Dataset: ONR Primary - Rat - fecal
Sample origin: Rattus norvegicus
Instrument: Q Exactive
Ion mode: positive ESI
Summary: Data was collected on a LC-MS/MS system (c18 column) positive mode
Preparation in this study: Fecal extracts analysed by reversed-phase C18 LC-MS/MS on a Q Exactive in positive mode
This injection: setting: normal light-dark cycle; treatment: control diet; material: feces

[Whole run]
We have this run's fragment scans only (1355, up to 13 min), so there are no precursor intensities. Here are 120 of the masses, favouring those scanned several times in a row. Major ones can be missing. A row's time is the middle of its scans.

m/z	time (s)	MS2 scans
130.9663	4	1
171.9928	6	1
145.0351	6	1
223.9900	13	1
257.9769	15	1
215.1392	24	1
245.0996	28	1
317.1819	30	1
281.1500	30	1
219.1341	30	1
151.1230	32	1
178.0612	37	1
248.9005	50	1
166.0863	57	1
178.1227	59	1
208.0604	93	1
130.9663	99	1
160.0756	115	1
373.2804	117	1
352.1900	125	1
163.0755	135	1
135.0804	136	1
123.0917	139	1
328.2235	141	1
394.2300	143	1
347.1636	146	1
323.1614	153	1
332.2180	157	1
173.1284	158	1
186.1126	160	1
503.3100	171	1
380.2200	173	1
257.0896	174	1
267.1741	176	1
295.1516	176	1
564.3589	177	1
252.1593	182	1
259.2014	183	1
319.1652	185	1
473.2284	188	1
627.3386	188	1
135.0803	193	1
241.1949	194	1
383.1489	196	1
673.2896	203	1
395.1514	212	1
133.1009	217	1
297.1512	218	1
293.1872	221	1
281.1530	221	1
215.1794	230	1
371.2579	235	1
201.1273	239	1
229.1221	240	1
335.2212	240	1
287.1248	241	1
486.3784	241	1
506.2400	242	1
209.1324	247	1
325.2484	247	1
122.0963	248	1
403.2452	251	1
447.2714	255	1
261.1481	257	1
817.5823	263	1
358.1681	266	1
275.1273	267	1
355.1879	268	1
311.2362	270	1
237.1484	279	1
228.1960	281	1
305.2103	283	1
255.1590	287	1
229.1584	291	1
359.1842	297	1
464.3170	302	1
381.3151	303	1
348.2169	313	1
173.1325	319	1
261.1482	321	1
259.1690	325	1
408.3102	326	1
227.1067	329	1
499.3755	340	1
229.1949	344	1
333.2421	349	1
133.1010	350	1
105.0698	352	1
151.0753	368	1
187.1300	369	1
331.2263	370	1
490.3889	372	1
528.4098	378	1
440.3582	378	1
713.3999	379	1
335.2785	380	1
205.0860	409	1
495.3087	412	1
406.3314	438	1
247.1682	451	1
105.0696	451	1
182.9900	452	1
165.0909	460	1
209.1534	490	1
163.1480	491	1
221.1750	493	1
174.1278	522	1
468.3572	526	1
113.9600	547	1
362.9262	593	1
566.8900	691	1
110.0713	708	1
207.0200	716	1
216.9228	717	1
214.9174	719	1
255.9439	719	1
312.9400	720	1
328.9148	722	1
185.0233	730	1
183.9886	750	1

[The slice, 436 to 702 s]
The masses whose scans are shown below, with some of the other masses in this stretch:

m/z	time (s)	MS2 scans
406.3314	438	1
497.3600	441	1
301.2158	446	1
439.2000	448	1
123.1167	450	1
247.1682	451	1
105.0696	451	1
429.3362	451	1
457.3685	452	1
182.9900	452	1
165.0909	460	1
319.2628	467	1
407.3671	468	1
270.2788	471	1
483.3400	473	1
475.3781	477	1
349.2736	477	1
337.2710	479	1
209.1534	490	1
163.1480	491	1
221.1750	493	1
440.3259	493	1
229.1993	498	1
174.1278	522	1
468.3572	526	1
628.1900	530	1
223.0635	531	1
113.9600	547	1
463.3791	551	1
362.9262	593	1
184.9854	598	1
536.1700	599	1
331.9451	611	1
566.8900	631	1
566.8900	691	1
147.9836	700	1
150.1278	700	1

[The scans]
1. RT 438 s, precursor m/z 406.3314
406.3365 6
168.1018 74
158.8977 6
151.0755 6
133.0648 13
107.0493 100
Likely formula C25H43NO3 ([M+H]+, ion C25H44NO3+). (p = 1.00). Likely class: Benzene and substituted derivatives.
Peak assignments:
m/z 406.3365 precursor
m/z 168.1018 C9H14NO2+
m/z 151.0755 C9H11O2+
m/z 133.0648 C9H9O+
m/z 107.0493 C7H7O+
Possible structures for C25H43NO3 [M+H]+ (probability):
CCCCCCCCCCCCCCCC(=O)NC(CO)Cc1ccc(O)cc1 (in silico), p=0.17
something else, p=0.83

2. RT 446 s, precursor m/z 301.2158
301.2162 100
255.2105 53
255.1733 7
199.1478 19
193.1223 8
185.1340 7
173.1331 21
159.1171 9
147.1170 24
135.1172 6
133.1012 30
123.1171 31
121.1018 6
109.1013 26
Ion formula C20H29O2+; adduct and structure open. (p = 1.00).
Peak assignments:
m/z 301.2162 precursor
m/z 255.2105 C19H27+ loss of CH2O2
m/z 199.1478 C15H19+
m/z 193.1223 C12H17O2+
m/z 173.1331 C13H17+
m/z 159.1171 C12H15+
m/z 147.1170 C11H15+
m/z 135.1172 C10H15+
m/z 133.1012 C10H13+
m/z 123.1171 C9H15+
m/z 121.1018 C9H13+
m/z 109.1013 C8H13+

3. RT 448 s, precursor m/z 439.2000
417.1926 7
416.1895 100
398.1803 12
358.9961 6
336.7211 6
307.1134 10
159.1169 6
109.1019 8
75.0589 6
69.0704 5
Low-mass fragments fit 159.1169 C12H15+, 109.1019 C8H13+, 69.0704 C5H9+.

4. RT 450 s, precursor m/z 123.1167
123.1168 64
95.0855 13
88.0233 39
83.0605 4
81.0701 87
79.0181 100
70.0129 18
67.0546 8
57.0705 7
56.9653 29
Best ion formula, uncertain: C9H15+. Some main peaks are unassigned, so the spectrum may be mixed.

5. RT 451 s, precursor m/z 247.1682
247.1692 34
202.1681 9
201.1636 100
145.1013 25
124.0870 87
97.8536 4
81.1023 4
Best ion formula, uncertain: C16H23O2+. (p = 0.77).
Peak assignments:
m/z 247.1692 precursor
m/z 201.1636 C15H21+ loss of CH2O2
m/z 145.1013 C11H13+

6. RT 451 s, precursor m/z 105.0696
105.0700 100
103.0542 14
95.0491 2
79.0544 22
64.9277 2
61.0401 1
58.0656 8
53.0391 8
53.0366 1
Ion formula C8H9+; adduct and structure open. (p = 1.00).
Peak assignments:
m/z 105.0700 precursor
m/z 79.0544 C6H7+ loss of C2H2
m/z 53.0391 C4H5+ loss of C4H4

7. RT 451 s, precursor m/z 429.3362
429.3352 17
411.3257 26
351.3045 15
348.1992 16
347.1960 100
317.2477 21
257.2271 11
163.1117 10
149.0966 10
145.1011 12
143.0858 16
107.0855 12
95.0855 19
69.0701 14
Ion formula C28H45O3+; adduct and structure open. (p = 1.00).
Peak assignments:
m/z 429.3352 precursor
m/z 411.3257 C28H43O2+ loss of H2O
m/z 351.3045 C26H39+ loss of C2H6O3
m/z 317.2477 C21H33O2+
m/z 257.2271 C19H29+
m/z 163.1117 C11H15O+
m/z 149.0966 C10H13O+
m/z 145.1011 C11H13+
m/z 143.0858 C11H11+
m/z 107.0855 C8H11+
m/z 95.0855 C7H11+
m/z 69.0701 C5H9+

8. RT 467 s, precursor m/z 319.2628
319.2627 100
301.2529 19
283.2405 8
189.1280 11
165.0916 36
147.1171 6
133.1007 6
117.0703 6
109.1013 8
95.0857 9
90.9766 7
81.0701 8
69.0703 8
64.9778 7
Likely formula C21H34O2 ([M+H]+, ion C21H35O2+). (p = 0.80).
Peak assignments:
m/z 319.2627 precursor
m/z 301.2529 C21H33O+ loss of H2O
m/z 189.1280 C13H17O+
m/z 165.0916 C10H13O2+
m/z 147.1171 C11H15+
m/z 133.1007 C10H13+
m/z 117.0703 C9H9+
m/z 109.1013 C8H13+
m/z 95.0857 C7H11+
m/z 81.0701 C6H9+
m/z 69.0703 C5H9+
Possible structures for C21H34O2 [M+H]+ (probability):
3alpha-hydroxy-5alpha-pregnan-20-one, CC(=O)C1CCC2C3CCC4CC(O)CCC4(C)C3CCC12C, p=0.22
CC(O)C1C(O)CC2C3CC=C4CCCCC4(C)C3CCC21C, p=0.18
CCC12CCC(O)CC1CCC1C2CCC2(C)C1CCC21CO1, p=0.07
CC(=O)C1CCC2C3CCC4CCC(O)CC4(C)C3CCC12C, p=0.05
something else, p=0.48

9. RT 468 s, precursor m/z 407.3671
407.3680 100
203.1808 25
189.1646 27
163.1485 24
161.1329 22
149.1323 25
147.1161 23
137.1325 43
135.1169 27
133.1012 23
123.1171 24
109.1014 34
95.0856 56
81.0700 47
Ion formula C30H47+; adduct and structure open. (p = 0.97).
Peak assignments:
m/z 407.3680 precursor
m/z 189.1646 C14H21+
m/z 163.1485 C12H19+
m/z 161.1329 C12H17+
m/z 149.1323 C11H17+
m/z 147.1161 C11H15+
m/z 137.1325 C10H17+
m/z 135.1169 C10H15+
m/z 133.1012 C10H13+
m/z 123.1171 C9H15+
m/z 109.1014 C8H13+
m/z 95.0856 C7H11+
m/z 81.0700 C6H9+

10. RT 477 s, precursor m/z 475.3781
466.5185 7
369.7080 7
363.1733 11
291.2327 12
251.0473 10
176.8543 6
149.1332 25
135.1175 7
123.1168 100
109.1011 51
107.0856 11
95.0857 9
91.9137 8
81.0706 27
Ion formula C30H51O4+; adduct and structure open. (p = 0.98).
Peak assignments:
m/z 291.2327 C19H31O2+
m/z 149.1332 C11H17+
m/z 135.1175 C10H15+
m/z 123.1168 C9H15+
m/z 109.1011 C8H13+
m/z 107.0856 C8H11+
m/z 95.0857 C7H11+
m/z 81.0706 C6H9+

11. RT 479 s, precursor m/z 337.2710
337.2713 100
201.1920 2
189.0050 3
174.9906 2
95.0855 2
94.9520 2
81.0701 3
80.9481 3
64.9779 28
Low-mass fragments fit 95.0855 C7H11+, 81.0701 C6H9+.

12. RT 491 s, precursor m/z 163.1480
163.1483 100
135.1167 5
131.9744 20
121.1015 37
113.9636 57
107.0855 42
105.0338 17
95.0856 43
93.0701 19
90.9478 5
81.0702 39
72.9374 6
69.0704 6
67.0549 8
Ion formula C12H19+; adduct and structure open. (p = 0.99).
Peak assignments:
m/z 163.1483 precursor
m/z 135.1167 C10H15+ loss of C2H4
m/z 121.1015 C9H13+ loss of C3H6
m/z 107.0855 C8H11+ loss of C4H8
m/z 95.0856 C7H11+ loss of C5H8
m/z 93.0701 C7H9+ loss of C5H10
m/z 81.0702 C6H9+ loss of C6H10
m/z 69.0704 C5H9+ loss of C7H10
m/z 67.0549 C5H7+ loss of C7H12

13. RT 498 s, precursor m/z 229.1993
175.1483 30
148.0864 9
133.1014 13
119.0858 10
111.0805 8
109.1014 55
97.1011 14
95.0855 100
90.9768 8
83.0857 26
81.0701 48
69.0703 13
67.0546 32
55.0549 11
Low-mass fragments fit 97.1011 C7H13+, 83.0857 C6H11+, 69.0703 C5H9+, 55.0549 C4H7+.

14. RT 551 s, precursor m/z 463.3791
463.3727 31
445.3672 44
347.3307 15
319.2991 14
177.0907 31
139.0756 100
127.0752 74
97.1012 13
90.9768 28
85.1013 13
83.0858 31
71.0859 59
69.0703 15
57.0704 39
Ion formula C29H51O4+; adduct and structure open. (p = 0.98).
Peak assignments:
m/z 445.3672 C29H49O3+ loss of H2O
m/z 347.3307 C24H43O+
m/z 319.2991 C22H39O+
m/z 177.0907 C11H13O2+
m/z 139.0756 C8H11O2+
m/z 127.0752 C7H11O2+
m/z 97.1012 C7H13+
m/z 85.1013 C6H13+
m/z 83.0858 C6H11+
m/z 71.0859 C5H11+
m/z 69.0703 C5H9+
m/z 57.0704 C4H9+

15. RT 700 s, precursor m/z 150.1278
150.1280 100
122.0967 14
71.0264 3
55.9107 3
Ion formula C10H16N+; adduct and structure open. (p = 1.00).
Peak assignments:
m/z 150.1280 precursor
m/z 122.0967 C8H12N+ loss of C2H4

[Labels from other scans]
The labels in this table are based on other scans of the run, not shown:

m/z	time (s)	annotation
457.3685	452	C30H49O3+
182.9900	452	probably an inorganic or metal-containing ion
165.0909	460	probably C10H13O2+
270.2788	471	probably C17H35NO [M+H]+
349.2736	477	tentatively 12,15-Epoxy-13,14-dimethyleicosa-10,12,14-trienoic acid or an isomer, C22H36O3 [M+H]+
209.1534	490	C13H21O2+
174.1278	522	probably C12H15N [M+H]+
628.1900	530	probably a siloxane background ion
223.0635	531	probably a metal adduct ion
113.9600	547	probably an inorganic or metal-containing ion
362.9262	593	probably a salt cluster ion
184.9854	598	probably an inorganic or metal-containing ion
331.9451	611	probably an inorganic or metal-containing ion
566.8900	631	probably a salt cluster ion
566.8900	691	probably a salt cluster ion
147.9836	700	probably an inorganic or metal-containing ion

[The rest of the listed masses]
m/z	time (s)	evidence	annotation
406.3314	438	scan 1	probably C25H43NO3 [M+H]+
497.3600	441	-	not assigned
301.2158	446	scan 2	C20H29O2+
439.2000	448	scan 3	not assigned
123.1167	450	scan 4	tentatively C9H15+ (the spectrum may be mixed)
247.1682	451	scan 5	tentatively C16H23O2+
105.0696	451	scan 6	C8H9+
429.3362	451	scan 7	C28H45O3+
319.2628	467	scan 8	probably C21H34O2 [M+H]+
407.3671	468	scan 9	C30H47+
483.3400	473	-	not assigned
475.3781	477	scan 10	C30H51O4+
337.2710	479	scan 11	not assigned
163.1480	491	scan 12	C12H19+
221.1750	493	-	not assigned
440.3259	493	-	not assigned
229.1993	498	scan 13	not assigned
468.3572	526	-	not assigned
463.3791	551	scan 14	C29H51O4+
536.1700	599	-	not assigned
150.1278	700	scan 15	C10H16N+